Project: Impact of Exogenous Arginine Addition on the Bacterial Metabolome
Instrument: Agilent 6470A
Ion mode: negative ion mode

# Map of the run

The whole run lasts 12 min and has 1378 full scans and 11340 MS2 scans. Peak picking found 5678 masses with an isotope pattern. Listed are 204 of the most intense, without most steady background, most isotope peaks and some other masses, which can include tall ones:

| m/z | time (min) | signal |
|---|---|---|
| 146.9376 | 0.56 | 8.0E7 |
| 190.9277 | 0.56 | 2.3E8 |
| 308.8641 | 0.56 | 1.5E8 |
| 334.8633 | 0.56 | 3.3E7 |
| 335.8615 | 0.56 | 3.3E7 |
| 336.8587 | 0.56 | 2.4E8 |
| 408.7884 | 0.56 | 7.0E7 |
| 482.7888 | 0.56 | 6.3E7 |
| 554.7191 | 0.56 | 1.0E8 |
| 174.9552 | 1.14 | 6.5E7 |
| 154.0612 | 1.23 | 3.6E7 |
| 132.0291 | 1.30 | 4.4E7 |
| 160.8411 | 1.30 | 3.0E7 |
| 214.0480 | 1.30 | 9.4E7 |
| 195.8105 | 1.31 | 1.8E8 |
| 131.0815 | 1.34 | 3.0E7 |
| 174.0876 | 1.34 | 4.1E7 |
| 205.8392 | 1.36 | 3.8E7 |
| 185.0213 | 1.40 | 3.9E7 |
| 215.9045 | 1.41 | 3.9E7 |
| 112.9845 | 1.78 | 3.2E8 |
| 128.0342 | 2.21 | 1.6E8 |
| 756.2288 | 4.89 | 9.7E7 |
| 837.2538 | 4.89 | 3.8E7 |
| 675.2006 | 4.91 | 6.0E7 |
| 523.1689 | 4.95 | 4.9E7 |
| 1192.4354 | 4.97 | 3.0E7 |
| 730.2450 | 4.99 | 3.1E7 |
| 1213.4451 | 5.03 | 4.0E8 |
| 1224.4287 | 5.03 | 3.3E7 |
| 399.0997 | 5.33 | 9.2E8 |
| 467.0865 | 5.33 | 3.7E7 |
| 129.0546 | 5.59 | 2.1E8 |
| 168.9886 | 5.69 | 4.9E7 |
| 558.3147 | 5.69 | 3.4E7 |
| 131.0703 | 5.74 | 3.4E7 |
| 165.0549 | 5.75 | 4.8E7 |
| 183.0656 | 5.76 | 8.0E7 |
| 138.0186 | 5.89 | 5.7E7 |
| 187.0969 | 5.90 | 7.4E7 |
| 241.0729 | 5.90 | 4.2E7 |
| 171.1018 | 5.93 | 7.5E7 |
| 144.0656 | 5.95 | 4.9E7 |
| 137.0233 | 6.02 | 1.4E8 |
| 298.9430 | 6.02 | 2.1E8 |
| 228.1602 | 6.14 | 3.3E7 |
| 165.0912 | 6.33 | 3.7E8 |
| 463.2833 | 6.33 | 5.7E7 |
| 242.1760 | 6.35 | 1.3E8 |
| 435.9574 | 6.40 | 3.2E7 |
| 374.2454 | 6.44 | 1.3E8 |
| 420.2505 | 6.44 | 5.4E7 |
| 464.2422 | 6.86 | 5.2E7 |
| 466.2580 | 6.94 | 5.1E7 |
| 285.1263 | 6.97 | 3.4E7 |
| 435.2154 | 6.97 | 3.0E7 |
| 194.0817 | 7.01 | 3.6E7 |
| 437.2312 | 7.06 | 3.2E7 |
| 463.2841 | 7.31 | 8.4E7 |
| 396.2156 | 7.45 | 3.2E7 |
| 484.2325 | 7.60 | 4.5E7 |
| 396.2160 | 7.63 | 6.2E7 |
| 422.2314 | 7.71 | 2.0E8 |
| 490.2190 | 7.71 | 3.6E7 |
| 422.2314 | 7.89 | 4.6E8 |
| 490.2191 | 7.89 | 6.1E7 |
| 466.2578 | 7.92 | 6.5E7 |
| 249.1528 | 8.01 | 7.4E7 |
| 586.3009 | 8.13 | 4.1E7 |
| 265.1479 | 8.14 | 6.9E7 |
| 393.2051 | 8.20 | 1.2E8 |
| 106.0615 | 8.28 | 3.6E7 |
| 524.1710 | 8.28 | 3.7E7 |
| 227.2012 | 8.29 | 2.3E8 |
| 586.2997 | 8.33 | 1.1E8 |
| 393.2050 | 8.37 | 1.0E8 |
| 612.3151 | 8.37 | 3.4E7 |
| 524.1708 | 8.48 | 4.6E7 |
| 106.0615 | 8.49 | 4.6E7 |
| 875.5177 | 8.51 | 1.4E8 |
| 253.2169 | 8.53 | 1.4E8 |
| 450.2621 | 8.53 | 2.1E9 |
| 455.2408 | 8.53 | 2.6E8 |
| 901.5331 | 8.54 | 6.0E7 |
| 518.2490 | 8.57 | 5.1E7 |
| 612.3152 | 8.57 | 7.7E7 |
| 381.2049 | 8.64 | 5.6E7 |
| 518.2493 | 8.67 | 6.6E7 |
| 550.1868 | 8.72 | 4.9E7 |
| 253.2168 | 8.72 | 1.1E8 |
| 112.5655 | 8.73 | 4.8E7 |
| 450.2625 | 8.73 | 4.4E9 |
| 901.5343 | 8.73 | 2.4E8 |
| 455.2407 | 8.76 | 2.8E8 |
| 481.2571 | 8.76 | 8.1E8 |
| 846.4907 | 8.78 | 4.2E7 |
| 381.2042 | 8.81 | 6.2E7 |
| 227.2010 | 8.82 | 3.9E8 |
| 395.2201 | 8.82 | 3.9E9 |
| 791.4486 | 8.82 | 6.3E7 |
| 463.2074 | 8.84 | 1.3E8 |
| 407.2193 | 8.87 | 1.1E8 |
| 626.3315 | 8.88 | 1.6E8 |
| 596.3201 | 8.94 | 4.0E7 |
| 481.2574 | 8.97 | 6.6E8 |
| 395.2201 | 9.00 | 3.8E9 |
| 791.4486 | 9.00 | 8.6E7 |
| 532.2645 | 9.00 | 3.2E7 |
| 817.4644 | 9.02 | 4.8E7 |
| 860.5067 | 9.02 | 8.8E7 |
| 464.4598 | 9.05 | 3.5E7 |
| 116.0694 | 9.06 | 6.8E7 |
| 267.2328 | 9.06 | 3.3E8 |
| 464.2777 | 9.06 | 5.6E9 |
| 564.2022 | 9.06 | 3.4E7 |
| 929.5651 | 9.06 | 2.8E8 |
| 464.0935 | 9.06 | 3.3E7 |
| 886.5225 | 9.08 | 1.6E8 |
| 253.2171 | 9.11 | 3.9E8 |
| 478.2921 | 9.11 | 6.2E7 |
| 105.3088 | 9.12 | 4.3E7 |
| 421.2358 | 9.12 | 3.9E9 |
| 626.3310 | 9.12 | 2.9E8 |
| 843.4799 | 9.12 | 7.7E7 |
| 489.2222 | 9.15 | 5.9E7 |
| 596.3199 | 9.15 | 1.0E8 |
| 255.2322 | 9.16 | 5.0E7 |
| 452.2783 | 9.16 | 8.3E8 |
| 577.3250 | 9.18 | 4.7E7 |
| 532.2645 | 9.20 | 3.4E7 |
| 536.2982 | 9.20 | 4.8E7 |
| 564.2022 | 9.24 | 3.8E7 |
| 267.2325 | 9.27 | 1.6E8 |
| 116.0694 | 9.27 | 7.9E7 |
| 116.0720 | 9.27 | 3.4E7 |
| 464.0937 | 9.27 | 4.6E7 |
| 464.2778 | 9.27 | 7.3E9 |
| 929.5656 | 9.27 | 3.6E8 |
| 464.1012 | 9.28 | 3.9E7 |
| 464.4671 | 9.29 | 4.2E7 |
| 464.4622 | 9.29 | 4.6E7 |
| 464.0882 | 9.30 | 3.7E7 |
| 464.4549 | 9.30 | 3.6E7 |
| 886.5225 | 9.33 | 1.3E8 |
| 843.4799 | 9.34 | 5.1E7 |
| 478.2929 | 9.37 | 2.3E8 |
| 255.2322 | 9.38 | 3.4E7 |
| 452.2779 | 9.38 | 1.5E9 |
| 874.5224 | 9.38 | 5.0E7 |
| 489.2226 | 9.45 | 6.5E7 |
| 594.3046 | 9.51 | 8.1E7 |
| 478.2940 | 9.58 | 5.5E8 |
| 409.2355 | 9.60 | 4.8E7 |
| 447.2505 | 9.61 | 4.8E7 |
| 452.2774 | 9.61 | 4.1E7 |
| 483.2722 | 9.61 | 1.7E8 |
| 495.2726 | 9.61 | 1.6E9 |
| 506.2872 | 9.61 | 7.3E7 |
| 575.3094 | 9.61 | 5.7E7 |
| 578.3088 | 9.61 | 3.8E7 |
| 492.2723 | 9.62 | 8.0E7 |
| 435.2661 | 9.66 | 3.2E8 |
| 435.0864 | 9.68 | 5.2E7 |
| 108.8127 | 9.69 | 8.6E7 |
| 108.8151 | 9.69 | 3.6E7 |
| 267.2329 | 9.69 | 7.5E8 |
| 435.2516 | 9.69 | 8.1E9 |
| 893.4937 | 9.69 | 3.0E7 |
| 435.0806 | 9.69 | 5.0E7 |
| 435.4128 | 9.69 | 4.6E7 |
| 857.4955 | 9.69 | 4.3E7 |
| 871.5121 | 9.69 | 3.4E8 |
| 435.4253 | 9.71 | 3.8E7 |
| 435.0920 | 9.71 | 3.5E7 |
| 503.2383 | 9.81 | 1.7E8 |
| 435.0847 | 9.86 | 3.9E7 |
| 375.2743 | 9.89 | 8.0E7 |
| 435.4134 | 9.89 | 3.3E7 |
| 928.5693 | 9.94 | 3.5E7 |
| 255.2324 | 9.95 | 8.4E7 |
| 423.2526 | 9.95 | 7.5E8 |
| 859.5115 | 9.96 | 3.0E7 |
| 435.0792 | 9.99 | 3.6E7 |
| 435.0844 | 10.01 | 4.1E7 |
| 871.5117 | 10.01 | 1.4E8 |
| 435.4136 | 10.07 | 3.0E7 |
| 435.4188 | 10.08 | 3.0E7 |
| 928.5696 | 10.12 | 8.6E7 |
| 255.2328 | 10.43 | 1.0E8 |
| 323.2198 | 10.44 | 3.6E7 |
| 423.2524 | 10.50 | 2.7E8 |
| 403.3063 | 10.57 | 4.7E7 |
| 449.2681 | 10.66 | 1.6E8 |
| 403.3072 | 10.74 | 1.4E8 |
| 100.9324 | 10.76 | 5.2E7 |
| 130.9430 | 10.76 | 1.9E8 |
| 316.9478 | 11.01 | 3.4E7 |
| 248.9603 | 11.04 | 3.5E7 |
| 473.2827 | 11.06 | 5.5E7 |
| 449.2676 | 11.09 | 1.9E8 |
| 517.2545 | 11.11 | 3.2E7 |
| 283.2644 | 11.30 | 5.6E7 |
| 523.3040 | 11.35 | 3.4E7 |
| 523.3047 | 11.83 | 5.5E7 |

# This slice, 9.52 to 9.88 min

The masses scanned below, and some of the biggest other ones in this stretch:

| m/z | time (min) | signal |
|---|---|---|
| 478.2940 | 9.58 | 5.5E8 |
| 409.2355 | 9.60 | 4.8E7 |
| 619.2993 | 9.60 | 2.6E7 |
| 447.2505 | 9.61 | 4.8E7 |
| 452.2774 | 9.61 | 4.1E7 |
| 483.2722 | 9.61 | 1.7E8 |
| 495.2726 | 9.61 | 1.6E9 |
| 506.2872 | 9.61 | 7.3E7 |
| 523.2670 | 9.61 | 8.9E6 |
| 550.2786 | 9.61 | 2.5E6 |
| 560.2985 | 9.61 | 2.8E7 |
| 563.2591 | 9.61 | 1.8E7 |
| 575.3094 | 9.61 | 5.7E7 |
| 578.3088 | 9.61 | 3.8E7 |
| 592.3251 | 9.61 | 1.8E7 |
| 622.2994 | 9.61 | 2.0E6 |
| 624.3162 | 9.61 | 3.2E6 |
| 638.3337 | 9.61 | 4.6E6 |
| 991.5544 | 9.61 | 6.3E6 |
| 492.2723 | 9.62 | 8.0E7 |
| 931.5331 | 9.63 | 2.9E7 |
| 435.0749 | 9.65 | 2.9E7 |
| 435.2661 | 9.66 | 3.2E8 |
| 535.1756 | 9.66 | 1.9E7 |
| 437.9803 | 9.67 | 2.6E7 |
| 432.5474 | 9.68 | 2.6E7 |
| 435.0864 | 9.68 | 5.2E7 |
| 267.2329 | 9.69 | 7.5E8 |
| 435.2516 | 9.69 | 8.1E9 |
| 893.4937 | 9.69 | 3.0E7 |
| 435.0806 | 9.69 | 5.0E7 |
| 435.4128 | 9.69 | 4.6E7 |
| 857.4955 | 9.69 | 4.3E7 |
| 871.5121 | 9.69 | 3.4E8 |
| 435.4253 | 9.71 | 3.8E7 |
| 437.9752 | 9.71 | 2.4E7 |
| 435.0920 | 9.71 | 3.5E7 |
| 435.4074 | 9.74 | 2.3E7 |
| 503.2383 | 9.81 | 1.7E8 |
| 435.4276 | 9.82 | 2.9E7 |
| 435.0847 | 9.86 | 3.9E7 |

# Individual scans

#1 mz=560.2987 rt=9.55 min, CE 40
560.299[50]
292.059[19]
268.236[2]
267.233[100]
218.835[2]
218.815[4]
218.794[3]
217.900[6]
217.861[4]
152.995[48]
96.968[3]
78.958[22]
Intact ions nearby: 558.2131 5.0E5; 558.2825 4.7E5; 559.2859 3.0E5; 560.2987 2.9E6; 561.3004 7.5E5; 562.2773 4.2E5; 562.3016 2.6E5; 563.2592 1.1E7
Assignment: Likely formula C27H48NO9P ([M-H]-, ion C27H47NO9P-).
Fragment ions: 78.958 = O3P- | 152.995 = C3H6O5P- | 267.233 = C17H31O2- | 560.299 = precursor

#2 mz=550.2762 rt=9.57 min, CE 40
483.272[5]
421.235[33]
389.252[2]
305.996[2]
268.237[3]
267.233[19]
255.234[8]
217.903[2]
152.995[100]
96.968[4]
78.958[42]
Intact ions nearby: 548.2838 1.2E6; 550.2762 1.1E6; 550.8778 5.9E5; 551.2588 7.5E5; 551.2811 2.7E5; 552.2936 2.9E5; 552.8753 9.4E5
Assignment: Tentatively CCCCCCCC=CCCCCCCCC(=O)OCC(O)COP(=O)(O)OCC(NC(C)=O)C(=O)O or a related isomer (C25H46NO10P, [M-H]-). Likely class: Glycerophospholipids.
Fragment ions: 78.958 = O3P- | 152.995 = C3H6O5P- | 267.233 = C17H31O2- | 421.235 = C20H38O7P-
Ranked candidates for C25H46NO10P [M-H]-: CCCCCCCC=CCCCCCCCC(=O)OCC(O)COP(=O)(O)OCC(NC(C)=O)C(=O)O, p=39% | not listed, p=61%

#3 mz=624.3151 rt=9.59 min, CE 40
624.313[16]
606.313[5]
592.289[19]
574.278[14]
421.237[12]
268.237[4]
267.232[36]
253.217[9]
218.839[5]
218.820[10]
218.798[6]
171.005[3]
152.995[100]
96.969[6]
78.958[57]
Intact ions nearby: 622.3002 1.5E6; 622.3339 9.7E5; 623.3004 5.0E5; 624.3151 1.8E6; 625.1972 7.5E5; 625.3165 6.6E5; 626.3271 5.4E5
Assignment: Ion formula probably C28H51NO12P-.
Fragment ions: 78.958 = O3P- | 96.969 = H2O4P- | 152.995 = C3H6O5P- | 253.217 = C16H29O2- | 267.232 = C17H31O2- | 574.278 = C27H45NO10P- | 592.289 = C27H47NO11P- loss of CH4O | 624.313 = precursor

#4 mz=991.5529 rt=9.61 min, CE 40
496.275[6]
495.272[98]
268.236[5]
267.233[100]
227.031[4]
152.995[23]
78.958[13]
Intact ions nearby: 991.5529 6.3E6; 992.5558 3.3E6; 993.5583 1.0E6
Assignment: The ion is C46H89O18P2-. Likely class: Glycerophospholipids. Another ion of the same compound would help confirm this.
Fragment ions: 78.958 = O3P- | 152.995 = C3H6O5P- | 227.031 = C6H12O7P- | 267.233 = C17H31O2-

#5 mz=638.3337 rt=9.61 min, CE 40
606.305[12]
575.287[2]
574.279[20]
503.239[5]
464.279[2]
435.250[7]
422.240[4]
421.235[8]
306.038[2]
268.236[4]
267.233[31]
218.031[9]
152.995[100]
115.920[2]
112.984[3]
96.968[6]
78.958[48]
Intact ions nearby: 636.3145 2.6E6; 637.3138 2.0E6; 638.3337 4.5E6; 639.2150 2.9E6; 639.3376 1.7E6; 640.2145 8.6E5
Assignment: Ion formula probably C29H53NO12P-. Likely class: Glycerophospholipids. Another ion of the same compound would help confirm this.
Fragment ions: 78.958 = O3P- | 96.968 = H2O4P- | 152.995 = C3H6O5P- | 218.031 = C7H8NO7- | 267.233 = C17H31O2- | 421.235 = C20H38O7P- | 435.250 = C21H40O7P- | 503.239 = C24H40O9P- | 606.305 = C28H49NO11P- loss of CH4O

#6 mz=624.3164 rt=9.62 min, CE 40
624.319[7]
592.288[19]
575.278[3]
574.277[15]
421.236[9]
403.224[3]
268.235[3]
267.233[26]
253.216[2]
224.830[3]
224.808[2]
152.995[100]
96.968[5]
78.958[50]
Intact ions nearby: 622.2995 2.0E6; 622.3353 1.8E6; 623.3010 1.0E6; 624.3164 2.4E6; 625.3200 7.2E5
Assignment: Ion formula probably C28H51NO12P-.
Fragment ions: 78.958 = O3P- | 96.968 = H2O4P- | 152.995 = C3H6O5P- | 267.233 = C17H31O2- | 574.277 = C27H45NO10P- | 592.288 = C27H47NO11P- loss of CH4O | 624.319 = precursor

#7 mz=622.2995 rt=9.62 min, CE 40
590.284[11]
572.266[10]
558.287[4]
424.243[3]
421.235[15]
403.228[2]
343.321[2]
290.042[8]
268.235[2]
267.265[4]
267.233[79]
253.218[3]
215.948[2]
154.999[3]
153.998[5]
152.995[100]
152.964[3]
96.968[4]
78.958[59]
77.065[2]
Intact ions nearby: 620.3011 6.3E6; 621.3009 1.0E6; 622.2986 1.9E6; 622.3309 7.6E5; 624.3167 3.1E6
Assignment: Ion formula probably C28H49NO12P-.
Fragment ions: 78.958 = O3P- | 96.968 = H2O4P- | 152.995 = C3H6O5P- | 267.233 = C17H31O2- | 290.042 = C10H13NO7P-

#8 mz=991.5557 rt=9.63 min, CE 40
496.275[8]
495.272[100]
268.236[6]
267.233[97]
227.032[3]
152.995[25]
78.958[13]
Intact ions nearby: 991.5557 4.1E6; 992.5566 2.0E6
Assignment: Probably LPG 17:1, C23H45O9P, as [2M-H]-. Another ion of the same compound would help confirm this.
Fragment ions: 78.958 = O3P- | 152.995 = C3H6O5P- | 267.233 = C17H31O2-

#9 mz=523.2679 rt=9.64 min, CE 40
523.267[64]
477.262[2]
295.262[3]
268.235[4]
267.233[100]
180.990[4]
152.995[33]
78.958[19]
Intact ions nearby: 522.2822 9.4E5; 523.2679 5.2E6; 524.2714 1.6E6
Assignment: Ion formula probably C24H44O10P-.
Fragment ions: 78.958 = O3P- | 152.995 = C3H6O5P- | 267.233 = C17H31O2- | 523.267 = precursor

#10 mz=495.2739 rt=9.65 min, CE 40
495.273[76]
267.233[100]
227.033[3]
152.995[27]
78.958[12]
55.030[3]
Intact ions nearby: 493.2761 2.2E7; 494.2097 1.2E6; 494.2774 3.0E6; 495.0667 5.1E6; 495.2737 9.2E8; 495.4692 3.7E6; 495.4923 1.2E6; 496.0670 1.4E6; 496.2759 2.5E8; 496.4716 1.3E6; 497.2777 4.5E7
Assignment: Comes out with scan 8, and the two masses fit one molecule, C23H45O9P, as [2M-H]- there and [M-H]- here. Fragments are those of a lysophosphatidylglycerol. Mass fits LPG 17:1, C23H45O9P, as [M-H]-.
Fragment ions: 78.958 = O3P- | 152.995 = C3H6O5P- | 267.233 = C17H31O2- | 495.273 = precursor

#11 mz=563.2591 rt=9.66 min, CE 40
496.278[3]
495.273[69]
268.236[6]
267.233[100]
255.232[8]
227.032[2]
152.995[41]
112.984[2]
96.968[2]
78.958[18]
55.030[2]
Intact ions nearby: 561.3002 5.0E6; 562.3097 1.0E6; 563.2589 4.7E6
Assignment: Elutes with scan 8, and together they fit one molecule, C23H45O9P, as [2M-H]- there and [M-H+HCOONa]- here. Probably LPG 17:1, C23H45O9P, as [M-H+HCOONa]-. Another ion of the same compound would help confirm this.
Fragment ions: 78.958 = O3P- | 255.232 = C16H31O2- | 267.233 = C17H31O2-

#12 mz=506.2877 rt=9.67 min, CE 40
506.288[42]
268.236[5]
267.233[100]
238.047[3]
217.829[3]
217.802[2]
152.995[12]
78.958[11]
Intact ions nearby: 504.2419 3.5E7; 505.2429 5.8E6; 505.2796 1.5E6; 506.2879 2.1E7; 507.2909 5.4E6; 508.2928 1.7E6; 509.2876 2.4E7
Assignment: Likely formula C24H46NO8P ([M-H]-, ion C24H45NO8P-). Likely class: Glycerophospholipids.
Fragment ions: 78.958 = O3P- | 152.995 = C3H6O5P- | 267.233 = C17H31O2- | 506.288 = precursor

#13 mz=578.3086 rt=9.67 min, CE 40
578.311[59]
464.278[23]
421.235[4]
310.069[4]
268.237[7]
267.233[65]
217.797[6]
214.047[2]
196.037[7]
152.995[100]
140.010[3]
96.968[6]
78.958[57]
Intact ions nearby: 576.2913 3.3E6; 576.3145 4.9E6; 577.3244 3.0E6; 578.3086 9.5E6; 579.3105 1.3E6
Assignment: Tentative formulas, best first: C27H49NO10P-, score 0.73. If right, neutral C27H50NO10P, [M-H]-. Under C27H49NO10P-: assigned product ions: 464.278 C22H43NO7P-, 267.233 C17H31O2-, 196.037 C5H11NO5P-, 152.995 C3H6O5P-, 96.968 H2O4P-, 78.958 O3P-. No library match.

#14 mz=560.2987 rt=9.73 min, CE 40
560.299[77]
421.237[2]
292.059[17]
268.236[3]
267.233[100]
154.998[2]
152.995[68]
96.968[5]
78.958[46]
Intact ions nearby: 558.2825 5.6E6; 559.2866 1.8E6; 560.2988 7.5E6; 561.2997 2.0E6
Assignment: Likely formula C27H48NO9P ([M-H]-, ion C27H47NO9P-).
Fragment ions: 78.958 = O3P- | 96.968 = H2O4P- | 152.995 = C3H6O5P- | 267.233 = C17H31O2- | 560.299 = precursor

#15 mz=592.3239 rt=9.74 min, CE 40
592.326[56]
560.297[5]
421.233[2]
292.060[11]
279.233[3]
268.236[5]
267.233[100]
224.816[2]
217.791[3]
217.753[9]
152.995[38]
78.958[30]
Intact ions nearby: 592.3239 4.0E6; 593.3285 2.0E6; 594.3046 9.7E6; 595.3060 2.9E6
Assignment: Likely formula C28H52NO10P ([M-H]-, ion C28H51NO10P-). Likely class: Glycerophospholipids.
Fragment ions: 78.958 = O3P- | 152.995 = C3H6O5P- | 267.233 = C17H31O2- | 560.297 = C27H47NO9P- loss of CH4O | 592.326 = precursor
Ranked candidates for C28H52NO10P [M-H]-: CCCCCCCC=CCCCCCCCC(=O)OCC(O)COP(=O)(O)OCC(NC(=O)CCCC)C(=O)O, p=28% | CCCCCCCC=CCCCCCCCC(=O)NC(COP(=O)(O)OCC(O)COC(=O)CCCC)C(=O)O, p=7% | CCCCCCCCC=CCCCCCCCC(=O)OCC(O)COP(=O)(O)OCC(NC(=O)CCC)C(=O)O, p=5% | CCCCCCC=CCCCCCCCC(=O)OCC(O)COP(=O)(O)OCC(NC(=O)CCCCC)C(=O)O, p=3% | not listed, p=57%

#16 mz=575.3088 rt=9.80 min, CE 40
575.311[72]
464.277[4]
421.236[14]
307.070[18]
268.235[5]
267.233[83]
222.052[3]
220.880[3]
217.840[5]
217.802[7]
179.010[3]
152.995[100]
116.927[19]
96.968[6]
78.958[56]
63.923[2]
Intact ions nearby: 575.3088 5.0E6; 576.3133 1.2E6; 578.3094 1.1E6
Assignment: Ion formula probably C27H48N2O9P-.
Fragment ions: 78.958 = O3P- | 96.968 = H2O4P- | 152.995 = C3H6O5P- | 267.233 = C17H31O2- | 464.277 = C22H43NO7P- | 575.311 = precursor

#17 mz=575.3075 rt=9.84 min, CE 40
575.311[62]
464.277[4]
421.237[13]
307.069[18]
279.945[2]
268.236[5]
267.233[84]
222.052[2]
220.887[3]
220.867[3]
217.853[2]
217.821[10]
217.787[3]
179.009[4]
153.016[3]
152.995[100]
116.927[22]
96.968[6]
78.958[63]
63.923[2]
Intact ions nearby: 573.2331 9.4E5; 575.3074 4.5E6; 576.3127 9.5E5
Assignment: Ion formula probably C27H48N2O9P-.
Fragment ions: 78.958 = O3P- | 152.995 = C3H6O5P- | 267.233 = C17H31O2- | 421.237 = C23H36NO4P-• | 575.311 = precursor

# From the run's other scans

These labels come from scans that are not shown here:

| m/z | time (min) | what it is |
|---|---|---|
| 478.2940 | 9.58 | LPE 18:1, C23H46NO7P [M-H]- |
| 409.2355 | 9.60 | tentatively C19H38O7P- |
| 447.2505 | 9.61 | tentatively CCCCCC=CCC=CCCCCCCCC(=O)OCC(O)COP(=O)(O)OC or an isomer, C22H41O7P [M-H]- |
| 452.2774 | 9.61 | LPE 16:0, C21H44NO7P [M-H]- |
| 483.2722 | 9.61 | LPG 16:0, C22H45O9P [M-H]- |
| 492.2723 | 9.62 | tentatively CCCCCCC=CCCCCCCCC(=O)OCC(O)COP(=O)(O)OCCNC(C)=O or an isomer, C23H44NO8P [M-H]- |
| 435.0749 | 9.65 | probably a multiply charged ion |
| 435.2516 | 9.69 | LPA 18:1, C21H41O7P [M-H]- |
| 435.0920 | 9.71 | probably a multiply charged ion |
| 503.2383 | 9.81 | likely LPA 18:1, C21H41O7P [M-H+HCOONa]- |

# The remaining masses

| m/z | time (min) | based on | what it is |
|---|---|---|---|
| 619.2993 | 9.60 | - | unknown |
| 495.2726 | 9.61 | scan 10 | LPG 17:1, C23H45O9P [M-H]- |
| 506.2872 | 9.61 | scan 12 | probably C24H46NO8P [M-H]- |
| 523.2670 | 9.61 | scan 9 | tentatively C24H44O10P- |
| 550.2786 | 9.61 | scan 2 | tentatively CCCCCCCC=CCCCCCCCC(=O)OCC(O)COP(=O)(O)OCC(NC(C)=O)C(=O)O or an isomer, C25H46NO10P [M-H]- |
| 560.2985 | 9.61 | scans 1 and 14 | probably C27H48NO9P [M-H]- |
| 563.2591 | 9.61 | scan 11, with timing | probably [M-H+HCOONa]- of the molecule that gives 495.2726 (LPG 17:1) |
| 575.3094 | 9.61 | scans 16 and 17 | tentatively C27H48N2O9P- |
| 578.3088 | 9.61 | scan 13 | unknown |
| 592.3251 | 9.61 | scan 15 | probably C28H52NO10P [M-H]- |
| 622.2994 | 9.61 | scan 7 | tentatively C28H49NO12P- |
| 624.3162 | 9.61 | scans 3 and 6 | tentatively C28H51NO12P- |
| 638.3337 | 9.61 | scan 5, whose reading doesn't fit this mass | unknown |
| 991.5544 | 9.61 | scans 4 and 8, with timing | probably [2M-H]- of the molecule that gives 495.2726 (LPG 17:1) |
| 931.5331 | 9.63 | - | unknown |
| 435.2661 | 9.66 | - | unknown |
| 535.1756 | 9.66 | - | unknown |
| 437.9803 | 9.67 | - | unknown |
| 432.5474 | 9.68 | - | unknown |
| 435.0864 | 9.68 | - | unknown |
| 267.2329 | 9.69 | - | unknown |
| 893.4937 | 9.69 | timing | probably [2M+Na-2H]- of the molecule that gives 435.2516 (LPA 18:1) |
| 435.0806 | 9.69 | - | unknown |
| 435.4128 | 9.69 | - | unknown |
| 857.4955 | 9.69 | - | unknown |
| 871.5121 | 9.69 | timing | probably [2M-H]- of the molecule that gives 435.2516 (LPA 18:1) |
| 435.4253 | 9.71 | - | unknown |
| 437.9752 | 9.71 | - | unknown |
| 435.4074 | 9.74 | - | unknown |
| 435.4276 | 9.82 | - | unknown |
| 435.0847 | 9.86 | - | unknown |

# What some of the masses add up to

- At 9.61 min, 3 masses probably come from one molecule, LPG 17:1 (C23H45O9P): 495.2726 [M-H]-, 563.2591 [M-H+HCOONa]- and 991.5544 [2M-H]-.
- At 9.69 min, 3 masses probably come from one molecule, LPA 18:1 (C21H41O7P): 435.2516 [M-H]-, 871.5121 [2M-H]- and 893.4937 [2M+Na-2H]-.